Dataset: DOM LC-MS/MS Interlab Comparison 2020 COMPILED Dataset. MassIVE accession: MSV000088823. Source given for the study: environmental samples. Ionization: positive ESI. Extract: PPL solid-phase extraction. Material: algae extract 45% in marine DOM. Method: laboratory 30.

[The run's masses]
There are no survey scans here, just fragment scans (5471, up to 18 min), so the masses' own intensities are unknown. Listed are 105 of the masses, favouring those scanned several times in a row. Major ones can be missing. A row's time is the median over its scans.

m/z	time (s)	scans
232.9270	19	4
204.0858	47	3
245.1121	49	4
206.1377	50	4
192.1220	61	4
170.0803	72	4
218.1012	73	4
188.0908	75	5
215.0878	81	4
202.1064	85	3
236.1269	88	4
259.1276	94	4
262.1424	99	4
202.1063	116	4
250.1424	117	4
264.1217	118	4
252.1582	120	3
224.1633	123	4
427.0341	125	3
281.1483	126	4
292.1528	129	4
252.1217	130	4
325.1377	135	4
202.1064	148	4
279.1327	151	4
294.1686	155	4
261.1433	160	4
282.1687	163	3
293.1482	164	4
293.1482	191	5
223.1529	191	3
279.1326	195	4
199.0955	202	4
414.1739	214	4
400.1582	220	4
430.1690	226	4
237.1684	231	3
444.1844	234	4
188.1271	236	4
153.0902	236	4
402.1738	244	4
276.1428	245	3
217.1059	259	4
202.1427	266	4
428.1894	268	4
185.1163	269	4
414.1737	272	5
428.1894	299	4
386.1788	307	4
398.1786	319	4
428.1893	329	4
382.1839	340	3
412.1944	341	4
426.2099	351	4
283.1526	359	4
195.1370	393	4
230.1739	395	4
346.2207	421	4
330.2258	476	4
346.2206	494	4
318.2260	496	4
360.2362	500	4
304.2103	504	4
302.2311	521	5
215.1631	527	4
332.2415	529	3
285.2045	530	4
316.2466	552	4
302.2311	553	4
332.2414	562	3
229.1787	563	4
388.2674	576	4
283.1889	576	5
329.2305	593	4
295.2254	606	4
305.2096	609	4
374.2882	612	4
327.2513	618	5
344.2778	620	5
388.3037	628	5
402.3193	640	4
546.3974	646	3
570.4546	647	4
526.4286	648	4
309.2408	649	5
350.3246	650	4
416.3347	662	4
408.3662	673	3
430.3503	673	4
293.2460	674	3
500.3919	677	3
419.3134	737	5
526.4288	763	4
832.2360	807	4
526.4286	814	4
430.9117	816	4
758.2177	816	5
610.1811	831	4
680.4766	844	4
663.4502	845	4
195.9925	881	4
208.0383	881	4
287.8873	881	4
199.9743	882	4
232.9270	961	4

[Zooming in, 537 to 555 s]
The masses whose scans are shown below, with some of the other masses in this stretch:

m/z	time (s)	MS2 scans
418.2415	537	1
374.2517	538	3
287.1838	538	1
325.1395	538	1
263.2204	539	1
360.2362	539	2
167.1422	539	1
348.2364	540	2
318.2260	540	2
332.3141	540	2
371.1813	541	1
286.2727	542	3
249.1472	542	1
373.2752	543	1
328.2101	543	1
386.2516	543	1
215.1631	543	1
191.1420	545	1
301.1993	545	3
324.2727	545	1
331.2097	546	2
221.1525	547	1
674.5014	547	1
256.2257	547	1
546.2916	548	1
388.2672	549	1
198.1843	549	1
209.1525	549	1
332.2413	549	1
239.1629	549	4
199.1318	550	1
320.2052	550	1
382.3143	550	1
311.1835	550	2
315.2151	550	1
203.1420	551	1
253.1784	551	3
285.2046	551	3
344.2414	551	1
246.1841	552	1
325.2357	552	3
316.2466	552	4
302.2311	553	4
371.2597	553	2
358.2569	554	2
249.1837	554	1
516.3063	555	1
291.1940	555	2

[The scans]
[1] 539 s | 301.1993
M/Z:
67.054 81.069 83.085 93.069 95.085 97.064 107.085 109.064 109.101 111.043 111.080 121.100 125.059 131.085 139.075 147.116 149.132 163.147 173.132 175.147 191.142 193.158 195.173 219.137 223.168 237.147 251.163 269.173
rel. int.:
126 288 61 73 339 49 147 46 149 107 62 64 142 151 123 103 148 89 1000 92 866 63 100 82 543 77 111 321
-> Ion C16H29O5+, likely [M+H]+ of C16H28O5; structure open. Estimated probability 0.96.
Peak formulas, by exact mass: 67.054 = C5H7+; 81.069 = C6H9+; 83.085 = C6H11+; 93.069 = C7H9+; 95.085 = C7H11+; 97.064 = C6H9O+; 107.085 = C8H11+; 109.064 = C7H9O+; 109.101 = C8H13+; 111.043 = C6H7O2+; 111.080 = C7H11O+; 121.100 = C9H13+; 125.059 = C7H9O2+; 131.085 = C10H11+; 139.075 = C8H11O2+; 147.116 = C11H15+; 149.132 = C11H17+; 163.147 = C12H19+; 173.132 = C13H17+; 175.147 = C13H19+; 191.142 = C13H19O+; 193.158 = C13H21O+; 195.173 = C13H23O+; 219.137 = C14H19O2+; 223.168 = C14H23O2+; 237.147 = C14H21O3+; 251.163 = C15H23O3+; 269.173 = C15H25O4+

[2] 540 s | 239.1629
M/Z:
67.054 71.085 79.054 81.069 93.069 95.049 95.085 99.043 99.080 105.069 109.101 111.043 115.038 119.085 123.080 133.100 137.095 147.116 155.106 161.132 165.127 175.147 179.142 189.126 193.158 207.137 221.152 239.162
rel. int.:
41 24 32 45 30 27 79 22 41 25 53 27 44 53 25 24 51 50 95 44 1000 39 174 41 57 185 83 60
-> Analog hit: Methyl jasmonate | CCC=CCC1C(=O)CCC1CC(=O)OC | [M+H]+ | delta +14.0157 | +CH2. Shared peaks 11, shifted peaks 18. That gives C14H22O3 ([M+H]+). Treat the relationship as a lead only.
Peak formulas, by exact mass: 67.054 = C5H7+; 71.085 = C5H11+; 79.054 = C6H7+; 81.069 = C6H9+; 93.069 = C7H9+; 95.049 = C6H7O+; 95.085 = C7H11+; 99.080 = C6H11O+; 105.069 = C8H9+; 109.101 = C8H13+; 119.085 = C9H11+; 123.080 = C8H11O+; 133.100 = C10H13+; 137.095 = C9H13O+; 147.116 = C11H15+; 161.132 = C12H17+; 165.127 = C11H17O+; 175.147 = C13H19+; 179.142 = C12H19O+; 189.126 = C13H17O+; 207.137 = C13H19O2+; 221.152 = C14H21O2+; 239.162 = C14H23O3+ (precursor)

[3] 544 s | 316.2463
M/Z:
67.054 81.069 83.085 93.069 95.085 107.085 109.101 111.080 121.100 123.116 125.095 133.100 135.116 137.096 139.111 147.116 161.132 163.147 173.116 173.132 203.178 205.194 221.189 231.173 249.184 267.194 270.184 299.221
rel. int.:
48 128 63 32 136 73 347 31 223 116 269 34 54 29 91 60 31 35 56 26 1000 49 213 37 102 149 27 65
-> Ion formula C17H34NO4+; adduct and structure open. Estimated probability 1.00.
Peak formulas, by exact mass: 67.054 = C5H7+; 81.069 = C6H9+; 83.085 = C6H11+; 95.085 = C7H11+; 107.085 = C8H11+; 109.101 = C8H13+; 121.100 = C9H13+; 123.116 = C9H15+; 125.095 = C8H13O+; 135.116 = C10H15+; 139.111 = C9H15O+; 147.116 = C11H15+; 173.116 = C9H17O3+; 203.178 = C15H23+; 205.194 = C15H25+; 221.189 = C15H25O+; 249.184 = C16H25O2+; 267.194 = C16H27O3+; 299.221 = C17H31O4+

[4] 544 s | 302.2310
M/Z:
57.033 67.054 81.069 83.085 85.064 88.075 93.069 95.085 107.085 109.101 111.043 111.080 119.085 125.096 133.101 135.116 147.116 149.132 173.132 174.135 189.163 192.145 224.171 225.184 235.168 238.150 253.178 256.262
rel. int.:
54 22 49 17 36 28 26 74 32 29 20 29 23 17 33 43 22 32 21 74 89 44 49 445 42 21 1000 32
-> Ion C16H32NO4+, likely [M+NH4]+ of C16H28O4; structure open. Estimated probability 0.98.
Peak formulas, by exact mass: 57.033 = C3H5O+; 81.069 = C6H9+; 95.085 = C7H11+; 135.116 = C10H15+; 189.163 = C14H21+; 225.184 = C14H25O2+; 235.168 = C15H23O2+; 253.178 = C15H25O3+

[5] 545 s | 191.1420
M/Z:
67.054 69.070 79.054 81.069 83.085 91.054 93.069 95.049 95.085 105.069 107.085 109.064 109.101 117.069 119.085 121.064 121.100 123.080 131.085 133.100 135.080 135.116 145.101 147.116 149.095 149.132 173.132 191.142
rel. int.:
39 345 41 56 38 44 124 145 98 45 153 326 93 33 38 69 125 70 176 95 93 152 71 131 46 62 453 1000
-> Ion formula C13H19O+; adduct and structure open. Estimated probability 1.00.
Peak formulas, by exact mass: 67.054 = C5H7+; 69.070 = C5H9+; 79.054 = C6H7+; 81.069 = C6H9+; 83.085 = C6H11+; 91.054 = C7H7+; 93.069 = C7H9+; 95.049 = C6H7O+; 95.085 = C7H11+; 105.069 = C8H9+; 107.085 = C8H11+; 109.064 = C7H9O+; 109.101 = C8H13+; 117.069 = C9H9+; 119.085 = C9H11+; 121.064 = C8H9O+; 121.100 = C9H13+; 123.080 = C8H11O+; 131.085 = C10H11+; 133.100 = C10H13+; 135.080 = C9H11O+; 135.116 = C10H15+; 145.101 = C11H13+; 147.116 = C11H15+; 149.095 = C10H13O+; 149.132 = C11H17+; 173.132 = C13H17+; 191.142 = C13H19O+ (precursor)

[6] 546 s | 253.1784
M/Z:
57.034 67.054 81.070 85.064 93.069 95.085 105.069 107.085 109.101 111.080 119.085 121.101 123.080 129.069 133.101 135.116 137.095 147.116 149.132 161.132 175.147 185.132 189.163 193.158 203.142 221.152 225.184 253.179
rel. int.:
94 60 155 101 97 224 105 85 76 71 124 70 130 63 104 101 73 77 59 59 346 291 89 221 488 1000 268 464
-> Ion formula C15H25O3+; adduct and structure open. Estimated probability 1.00.
Peak formulas, by exact mass: 57.034 = C3H5O+; 67.054 = C5H7+; 81.070 = C6H9+; 85.064 = C5H9O+; 93.069 = C7H9+; 95.085 = C7H11+; 105.069 = C8H9+; 107.085 = C8H11+; 109.101 = C8H13+; 111.080 = C7H11O+; 119.085 = C9H11+; 121.101 = C9H13+; 123.080 = C8H11O+; 129.069 = C10H9+; 133.101 = C10H13+; 135.116 = C10H15+; 137.095 = C9H13O+; 147.116 = C11H15+; 149.132 = C11H17+; 161.132 = C12H17+; 175.147 = C13H19+; 185.132 = C14H17+; 189.163 = C14H21+; 193.158 = C13H21O+; 203.142 = C14H19O+; 221.152 = C14H21O2+; 225.184 = C14H25O2+; 253.179 = C15H25O3+ (precursor)

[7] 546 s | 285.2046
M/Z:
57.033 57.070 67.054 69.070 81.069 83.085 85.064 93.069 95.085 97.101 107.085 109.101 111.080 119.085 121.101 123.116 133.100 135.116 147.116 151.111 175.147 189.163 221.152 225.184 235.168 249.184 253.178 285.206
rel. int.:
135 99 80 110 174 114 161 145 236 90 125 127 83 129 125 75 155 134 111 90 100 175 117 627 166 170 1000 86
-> Comes out with scan 4, and the two masses fit one molecule, C16H28O4, as [M+NH4]+ there and [M+H]+ here. So this ion is probably C16H29O4+.
Peak formulas, by exact mass: 57.033 = C3H5O+; 57.070 = C4H9+; 67.054 = C5H7+; 69.070 = C5H9+; 81.069 = C6H9+; 83.085 = C6H11+; 85.064 = C5H9O+; 93.069 = C7H9+; 95.085 = C7H11+; 97.101 = C7H13+; 107.085 = C8H11+; 109.101 = C8H13+; 111.080 = C7H11O+; 119.085 = C9H11+; 121.101 = C9H13+; 123.116 = C9H15+; 133.100 = C10H13+; 135.116 = C10H15+; 147.116 = C11H15+; 151.111 = C10H15O+; 175.147 = C13H19+; 189.163 = C14H21+; 221.152 = C14H21O2+; 225.184 = C14H25O2+; 235.168 = C15H23O2+; 249.184 = C16H25O2+; 253.178 = C15H25O3+; 285.206 = C16H29O4+ (precursor)

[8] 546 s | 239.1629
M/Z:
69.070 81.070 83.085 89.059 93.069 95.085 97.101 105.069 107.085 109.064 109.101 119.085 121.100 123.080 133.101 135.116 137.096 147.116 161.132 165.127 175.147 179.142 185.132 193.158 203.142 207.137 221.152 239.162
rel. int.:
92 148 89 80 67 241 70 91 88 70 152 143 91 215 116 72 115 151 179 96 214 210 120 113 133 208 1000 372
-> Ion formula C14H23O3+; adduct and structure open. Estimated probability 1.00.
Peak formulas, by exact mass: 69.070 = C5H9+; 81.070 = C6H9+; 83.085 = C6H11+; 93.069 = C7H9+; 95.085 = C7H11+; 97.101 = C7H13+; 105.069 = C8H9+; 107.085 = C8H11+; 109.064 = C7H9O+; 109.101 = C8H13+; 119.085 = C9H11+; 121.100 = C9H13+; 123.080 = C8H11O+; 133.101 = C10H13+; 135.116 = C10H15+; 137.096 = C9H13O+; 147.116 = C11H15+; 161.132 = C12H17+; 165.127 = C11H17O+; 175.147 = C13H19+; 179.142 = C12H19O+; 185.132 = C14H17+; 193.158 = C13H21O+; 203.142 = C14H19O+; 207.137 = C13H19O2+; 221.152 = C14H21O2+; 239.162 = C14H23O3+ (precursor)

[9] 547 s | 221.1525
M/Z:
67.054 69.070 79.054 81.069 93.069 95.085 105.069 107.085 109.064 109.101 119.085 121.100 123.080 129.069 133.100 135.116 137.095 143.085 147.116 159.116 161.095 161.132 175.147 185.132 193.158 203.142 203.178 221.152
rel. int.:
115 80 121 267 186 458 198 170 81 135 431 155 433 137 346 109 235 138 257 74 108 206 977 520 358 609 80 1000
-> Ion formula C14H21O2+; adduct and structure open. Estimated probability 1.00.
Peak formulas, by exact mass: 67.054 = C5H7+; 69.070 = C5H9+; 79.054 = C6H7+; 81.069 = C6H9+; 93.069 = C7H9+; 95.085 = C7H11+; 105.069 = C8H9+; 107.085 = C8H11+; 109.064 = C7H9O+; 109.101 = C8H13+; 119.085 = C9H11+; 121.100 = C9H13+; 123.080 = C8H11O+; 133.100 = C10H13+; 135.116 = C10H15+; 137.095 = C9H13O+; 143.085 = C11H11+; 147.116 = C11H15+; 159.116 = C12H15+; 161.095 = C11H13O+; 161.132 = C12H17+; 175.147 = C13H19+; 185.132 = C14H17+; 193.158 = C13H21O+; 203.142 = C14H19O+; 221.152 = C14H21O2+ (precursor)

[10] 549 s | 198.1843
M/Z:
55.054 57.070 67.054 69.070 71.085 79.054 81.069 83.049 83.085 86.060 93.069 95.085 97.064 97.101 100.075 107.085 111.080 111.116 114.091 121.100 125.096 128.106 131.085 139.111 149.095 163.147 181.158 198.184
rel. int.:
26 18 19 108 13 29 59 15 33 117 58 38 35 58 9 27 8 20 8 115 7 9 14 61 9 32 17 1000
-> Ion formula C12H24NO+; adduct and structure open. Estimated probability 1.00.
Peak formulas, by exact mass: 55.054 = C4H7+; 57.070 = C4H9+; 67.054 = C5H7+; 69.070 = C5H9+; 71.085 = C5H11+; 79.054 = C6H7+; 81.069 = C6H9+; 83.049 = C5H7O+; 83.085 = C6H11+; 86.060 = C4H8NO+; 93.069 = C7H9+; 95.085 = C7H11+; 97.064 = C6H9O+; 97.101 = C7H13+; 100.075 = C5H10NO+; 107.085 = C8H11+; 111.080 = C7H11O+; 111.116 = C8H15+; 114.091 = C6H12NO+; 121.100 = C9H13+; 125.096 = C8H13O+; 128.106 = C7H14NO+; 139.111 = C9H15O+; 163.147 = C12H19+; 181.158 = C12H21O+; 198.184 = C12H24NO+ (precursor)

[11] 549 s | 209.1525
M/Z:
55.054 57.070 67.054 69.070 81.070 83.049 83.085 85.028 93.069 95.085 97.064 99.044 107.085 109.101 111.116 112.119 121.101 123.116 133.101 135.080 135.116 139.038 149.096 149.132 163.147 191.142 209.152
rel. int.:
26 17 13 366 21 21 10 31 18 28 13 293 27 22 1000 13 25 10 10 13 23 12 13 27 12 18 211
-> Ion formula C13H21O2+; adduct and structure open. Estimated probability 0.99.
Peak formulas, by exact mass: 69.070 = C5H9+; 99.044 = C5H7O2+; 111.116 = C8H15+; 209.152 = C13H21O2+ (precursor)

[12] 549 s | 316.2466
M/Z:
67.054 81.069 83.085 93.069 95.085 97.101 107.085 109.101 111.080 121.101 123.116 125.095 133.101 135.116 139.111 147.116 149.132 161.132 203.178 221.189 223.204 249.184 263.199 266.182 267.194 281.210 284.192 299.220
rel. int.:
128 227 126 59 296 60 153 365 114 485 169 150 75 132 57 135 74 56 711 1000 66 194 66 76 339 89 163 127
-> Ion formula C17H34NO4+; adduct and structure open. Estimated probability 1.00.
Peak formulas, by exact mass: 67.054 = C5H7+; 81.069 = C6H9+; 83.085 = C6H11+; 93.069 = C7H9+; 95.085 = C7H11+; 97.101 = C7H13+; 107.085 = C8H11+; 109.101 = C8H13+; 111.080 = C7H11O+; 121.101 = C9H13+; 123.116 = C9H15+; 125.095 = C8H13O+; 133.101 = C10H13+; 135.116 = C10H15+; 139.111 = C9H15O+; 147.116 = C11H15+; 149.132 = C11H17+; 161.132 = C12H17+; 203.178 = C15H23+; 221.189 = C15H25O+; 223.204 = C15H27O+; 249.184 = C16H25O2+; 263.199 = C17H27O2+; 267.194 = C16H27O3+; 281.210 = C17H29O3+; 299.220 = C17H31O4+

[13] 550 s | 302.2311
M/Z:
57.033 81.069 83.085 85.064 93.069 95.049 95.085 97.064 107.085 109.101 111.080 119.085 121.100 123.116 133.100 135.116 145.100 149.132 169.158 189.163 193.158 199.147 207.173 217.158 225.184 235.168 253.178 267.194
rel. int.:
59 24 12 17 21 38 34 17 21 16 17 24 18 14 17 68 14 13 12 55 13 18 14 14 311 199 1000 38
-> Ion formula C16H32NO4+; adduct and structure open. Estimated probability 1.00.
Peak formulas, by exact mass: 57.033 = C3H5O+; 135.116 = C10H15+; 189.163 = C14H21+; 225.184 = C14H25O2+; 235.168 = C15H23O2+; 253.178 = C15H25O3+

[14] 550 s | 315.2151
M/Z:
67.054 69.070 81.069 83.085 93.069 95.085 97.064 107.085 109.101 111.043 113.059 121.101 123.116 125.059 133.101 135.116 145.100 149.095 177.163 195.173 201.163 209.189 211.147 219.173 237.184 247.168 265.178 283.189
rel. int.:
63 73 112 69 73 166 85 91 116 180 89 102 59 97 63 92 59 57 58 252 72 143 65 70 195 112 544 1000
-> Ion C17H31O5+, likely [M+H]+ of C17H30O5; structure open. Estimated probability 0.97.
Peak formulas, by exact mass: 67.054 = C5H7+; 69.070 = C5H9+; 81.069 = C6H9+; 83.085 = C6H11+; 93.069 = C7H9+; 95.085 = C7H11+; 97.064 = C6H9O+; 107.085 = C8H11+; 109.101 = C8H13+; 111.043 = C6H7O2+; 113.059 = C6H9O2+; 121.101 = C9H13+; 123.116 = C9H15+; 125.059 = C7H9O2+; 133.101 = C10H13+; 135.116 = C10H15+; 145.100 = C11H13+; 149.095 = C10H13O+; 177.163 = C13H21+; 195.173 = C13H23O+; 201.163 = C15H21+; 209.189 = C14H25O+; 211.147 = C16H19+; 219.173 = C15H23O+; 237.184 = C15H25O2+; 247.168 = C16H23O2+; 265.178 = C16H25O3+; 283.189 = C16H27O4+

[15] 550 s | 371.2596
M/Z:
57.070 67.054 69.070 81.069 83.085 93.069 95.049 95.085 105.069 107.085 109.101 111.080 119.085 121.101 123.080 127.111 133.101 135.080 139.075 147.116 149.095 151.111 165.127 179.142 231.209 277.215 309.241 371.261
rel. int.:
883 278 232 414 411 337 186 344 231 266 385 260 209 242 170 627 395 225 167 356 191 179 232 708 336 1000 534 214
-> Formula candidates: C21H39O3S+, score 0.55. Assuming C21H39O3S+: peaks explained: 309.241 C19H33O3+, 277.215 C18H29O2+, 231.209 C17H27+, 179.142 C12H19O+, 165.127 C11H17O+, 151.111 C10H15O+, 149.095 C10H13O+, 147.116 C11H15+, 139.075 C8H11O2+, 135.080 C9H11O+, 133.101 C10H13+, 127.111 C8H15O+, 123.080 C8H11O+, 121.101 C9H13+, 119.085 C9H11+, 111.080 C7H11O+, 109.101 C8H13+, 107.085 C8H11+, 105.069 C8H9+, 95.085 C7H11+, 95.049 C6H7O+, 93.069 C7H9+, 83.085 C6H11+, 81.069 C6H9+, 69.070 C5H9+, 67.054 C5H7+, 57.070 C4H9+.

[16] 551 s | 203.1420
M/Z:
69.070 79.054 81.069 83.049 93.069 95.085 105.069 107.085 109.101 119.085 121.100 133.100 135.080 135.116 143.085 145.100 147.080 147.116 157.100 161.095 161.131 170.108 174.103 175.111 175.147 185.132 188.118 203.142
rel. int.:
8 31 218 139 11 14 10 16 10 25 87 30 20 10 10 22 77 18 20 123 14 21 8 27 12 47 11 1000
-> Ion formula C14H19O+; adduct and structure open. Estimated probability 1.00.
Peak formulas, by exact mass: 79.054 = C6H7+; 81.069 = C6H9+; 83.049 = C5H7O+; 93.069 = C7H9+; 95.085 = C7H11+; 105.069 = C8H9+; 107.085 = C8H11+; 109.101 = C8H13+; 119.085 = C9H11+; 121.100 = C9H13+; 133.100 = C10H13+; 135.080 = C9H11O+; 135.116 = C10H15+; 143.085 = C11H11+; 145.100 = C11H13+; 147.080 = C10H11O+; 147.116 = C11H15+; 157.100 = C12H13+; 161.095 = C11H13O+; 161.131 = C12H17+; 175.111 = C12H15O+; 175.147 = C13H19+; 185.132 = C14H17+; 203.142 = C14H19O+ (precursor)

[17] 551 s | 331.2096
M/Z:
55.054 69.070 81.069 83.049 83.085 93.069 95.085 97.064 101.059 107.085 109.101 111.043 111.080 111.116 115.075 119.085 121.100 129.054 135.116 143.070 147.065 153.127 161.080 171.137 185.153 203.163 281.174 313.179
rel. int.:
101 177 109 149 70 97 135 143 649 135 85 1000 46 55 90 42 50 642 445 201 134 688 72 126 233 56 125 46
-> Ion C17H31O6+, likely [M+H]+ of C17H30O6; structure open. Estimated probability 0.98.
Peak formulas, by exact mass: 55.054 = C4H7+; 69.070 = C5H9+; 81.069 = C6H9+; 83.049 = C5H7O+; 83.085 = C6H11+; 93.069 = C7H9+; 95.085 = C7H11+; 97.064 = C6H9O+; 101.059 = C5H9O2+; 107.085 = C8H11+; 109.101 = C8H13+; 111.043 = C6H7O2+; 111.080 = C7H11O+; 111.116 = C8H15+; 115.075 = C6H11O2+; 119.085 = C9H11+; 121.100 = C9H13+; 129.054 = C6H9O3+; 135.116 = C10H15+; 143.070 = C7H11O3+; 147.065 = C6H11O4+; 153.127 = C10H17O+; 161.080 = C7H13O4+; 171.137 = C10H19O2+; 185.153 = C11H21O2+; 203.163 = C11H23O3+

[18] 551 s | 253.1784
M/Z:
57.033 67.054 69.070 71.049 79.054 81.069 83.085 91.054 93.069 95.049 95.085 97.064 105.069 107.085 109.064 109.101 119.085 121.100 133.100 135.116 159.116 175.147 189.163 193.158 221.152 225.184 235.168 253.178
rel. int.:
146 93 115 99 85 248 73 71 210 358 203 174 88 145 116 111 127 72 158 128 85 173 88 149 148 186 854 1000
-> Ion formula C15H25O3+; adduct and structure open. Estimated probability 1.00.
Peak formulas, by exact mass: 57.033 = C3H5O+; 67.054 = C5H7+; 69.070 = C5H9+; 71.049 = C4H7O+; 79.054 = C6H7+; 81.069 = C6H9+; 83.085 = C6H11+; 91.054 = C7H7+; 93.069 = C7H9+; 95.049 = C6H7O+; 95.085 = C7H11+; 97.064 = C6H9O+; 105.069 = C8H9+; 107.085 = C8H11+; 109.064 = C7H9O+; 109.101 = C8H13+; 119.085 = C9H11+; 121.100 = C9H13+; 133.100 = C10H13+; 135.116 = C10H15+; 159.116 = C12H15+; 175.147 = C13H19+; 189.163 = C14H21+; 193.158 = C13H21O+; 221.152 = C14H21O2+; 225.184 = C14H25O2+; 235.168 = C15H23O2+; 253.178 = C15H25O3+ (precursor)

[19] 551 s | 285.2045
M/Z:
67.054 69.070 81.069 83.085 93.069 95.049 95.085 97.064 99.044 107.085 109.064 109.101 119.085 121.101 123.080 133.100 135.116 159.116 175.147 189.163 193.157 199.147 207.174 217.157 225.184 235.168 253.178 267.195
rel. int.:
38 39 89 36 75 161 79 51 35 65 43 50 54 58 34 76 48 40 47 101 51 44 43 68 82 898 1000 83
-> Comes out with scan 4, and the two masses fit one molecule, C16H28O4, as [M+NH4]+ there and [M+H]+ here. So this ion is probably C16H29O4+.
Peak formulas, by exact mass: 81.069 = C6H9+; 93.069 = C7H9+; 95.049 = C6H7O+; 95.085 = C7H11+; 97.064 = C6H9O+; 107.085 = C8H11+; 109.064 = C7H9O+; 109.101 = C8H13+; 119.085 = C9H11+; 121.101 = C9H13+; 133.100 = C10H13+; 135.116 = C10H15+; 175.147 = C13H19+; 189.163 = C14H21+; 193.157 = C13H21O+; 199.147 = C15H19+; 207.174 = C14H23O+; 217.157 = C15H21O+; 225.184 = C14H25O2+; 235.168 = C15H23O2+; 253.178 = C15H25O3+; 267.195 = C16H27O3+

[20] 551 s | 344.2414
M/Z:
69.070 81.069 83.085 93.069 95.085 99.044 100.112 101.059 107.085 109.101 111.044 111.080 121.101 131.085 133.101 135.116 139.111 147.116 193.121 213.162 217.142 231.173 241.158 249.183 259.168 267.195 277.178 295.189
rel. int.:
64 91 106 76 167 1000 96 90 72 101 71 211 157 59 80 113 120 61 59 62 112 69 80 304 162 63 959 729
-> Ion formula C18H34NO5+; adduct and structure open. Estimated probability 1.00.
Peak formulas, by exact mass: 69.070 = C5H9+; 81.069 = C6H9+; 83.085 = C6H11+; 93.069 = C7H9+; 95.085 = C7H11+; 99.044 = C5H7O2+; 101.059 = C5H9O2+; 107.085 = C8H11+; 109.101 = C8H13+; 111.044 = C6H7O2+; 111.080 = C7H11O+; 121.101 = C9H13+; 131.085 = C10H11+; 133.101 = C10H13+; 135.116 = C10H15+; 139.111 = C9H15O+; 147.116 = C11H15+; 213.162 = C16H21+; 217.142 = C11H21O4+; 231.173 = C16H23O+; 241.158 = C17H21O+; 249.183 = C16H25O2+; 259.168 = C17H23O2+; 267.195 = C16H27O3+; 277.178 = C17H25O3+; 295.189 = C17H27O4+

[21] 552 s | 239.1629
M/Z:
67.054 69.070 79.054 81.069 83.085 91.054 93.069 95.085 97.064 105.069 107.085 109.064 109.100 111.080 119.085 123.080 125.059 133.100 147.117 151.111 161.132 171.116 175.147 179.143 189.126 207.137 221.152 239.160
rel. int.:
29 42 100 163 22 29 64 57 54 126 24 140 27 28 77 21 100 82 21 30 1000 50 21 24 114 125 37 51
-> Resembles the [M+H]+ spectrum of Methyl jasmonate (CCC=CCC1C(=O)CCC1CC(=O)OC, m/z 225.1485); the precursor differs by +CH2. (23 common, 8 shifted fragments) Ion C14H23O3+, neutral C14H22O3. The scaffold is a hypothesis.
Peak formulas, by exact mass: 67.054 = C5H7+; 69.070 = C5H9+; 79.054 = C6H7+; 81.069 = C6H9+; 83.085 = C6H11+; 91.054 = C7H7+; 93.069 = C7H9+; 95.085 = C7H11+; 97.064 = C6H9O+; 105.069 = C8H9+; 107.085 = C8H11+; 109.064 = C7H9O+; 109.100 = C8H13+; 111.080 = C7H11O+; 119.085 = C9H11+; 123.080 = C8H11O+; 133.100 = C10H13+; 147.117 = C11H15+; 151.111 = C10H15O+; 161.132 = C12H17+; 175.147 = C13H19+; 179.143 = C12H19O+; 189.126 = C13H17O+; 207.137 = C13H19O2+; 221.152 = C14H21O2+; 239.160 = C14H23O3+ (precursor)

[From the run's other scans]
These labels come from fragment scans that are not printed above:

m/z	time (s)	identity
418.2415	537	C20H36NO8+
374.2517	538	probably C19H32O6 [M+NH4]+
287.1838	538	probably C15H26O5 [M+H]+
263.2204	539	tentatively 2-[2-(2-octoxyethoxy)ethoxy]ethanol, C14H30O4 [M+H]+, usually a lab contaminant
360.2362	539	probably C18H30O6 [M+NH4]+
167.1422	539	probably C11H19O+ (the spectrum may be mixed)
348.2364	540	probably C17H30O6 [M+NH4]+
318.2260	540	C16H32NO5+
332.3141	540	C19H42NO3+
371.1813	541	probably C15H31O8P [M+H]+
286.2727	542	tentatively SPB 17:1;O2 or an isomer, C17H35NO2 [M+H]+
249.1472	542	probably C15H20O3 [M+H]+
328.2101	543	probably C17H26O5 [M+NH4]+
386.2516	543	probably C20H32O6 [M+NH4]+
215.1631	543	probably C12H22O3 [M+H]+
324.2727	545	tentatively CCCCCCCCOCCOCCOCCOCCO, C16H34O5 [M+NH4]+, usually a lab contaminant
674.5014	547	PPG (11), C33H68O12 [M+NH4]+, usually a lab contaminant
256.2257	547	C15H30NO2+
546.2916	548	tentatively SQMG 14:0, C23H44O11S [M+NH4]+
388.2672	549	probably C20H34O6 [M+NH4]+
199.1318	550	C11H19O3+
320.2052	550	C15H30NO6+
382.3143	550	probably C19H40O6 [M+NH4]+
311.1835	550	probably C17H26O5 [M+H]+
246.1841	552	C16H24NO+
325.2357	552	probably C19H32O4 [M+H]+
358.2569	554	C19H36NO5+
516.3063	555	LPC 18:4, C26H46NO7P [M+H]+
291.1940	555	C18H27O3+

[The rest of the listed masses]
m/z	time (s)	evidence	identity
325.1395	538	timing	probably [M+K]+ of the molecule that gives 287.1838 (C15H26O5)
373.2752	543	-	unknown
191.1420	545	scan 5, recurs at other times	C13H19O+ (perhaps background, or a peak's tail)
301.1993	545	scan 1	probably C16H28O5 [M+H]+
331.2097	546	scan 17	probably C17H30O6 [M+H]+
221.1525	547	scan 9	C14H21O2+
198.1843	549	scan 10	C12H24NO+
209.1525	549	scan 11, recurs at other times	C13H21O2+ (perhaps background, or a peak's tail)
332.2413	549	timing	probably [M+NH4]+ of the molecule that gives 315.2151 (C17H30O5)
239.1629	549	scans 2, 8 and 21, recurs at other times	probably C14H22O3 [M+H]+ (perhaps background, or a peak's tail)
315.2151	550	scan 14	probably C17H30O5 [M+H]+
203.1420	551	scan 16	C14H19O+
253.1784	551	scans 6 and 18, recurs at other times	C15H25O3+ (perhaps background, or a peak's tail)
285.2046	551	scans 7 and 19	probably C16H28O4 [M+H]+
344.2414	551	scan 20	C18H34NO5+
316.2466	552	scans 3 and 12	C17H34NO4+
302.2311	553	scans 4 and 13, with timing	probably [M+NH4]+ of the molecule that gives 285.2046 (C16H28O4)
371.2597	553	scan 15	unknown
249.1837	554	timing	probably [M+H-2H2O]+ of the molecule that gives 285.2046 (C16H28O4)

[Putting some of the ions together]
- At 538 s, 2 masses probably come from one molecule, C15H26O5: 287.1838 [M+H]+ and 325.1395 [M+K]+.
- At 550 s, 2 masses probably come from one molecule, C17H30O5: 315.2151 [M+H]+ and 332.2413 [M+NH4]+.
- At 551 s, 3 masses probably come from one molecule, C16H28O4: 285.2046 [M+H]+, 302.2311 [M+NH4]+ and 249.1837 [M+H-2H2O]+.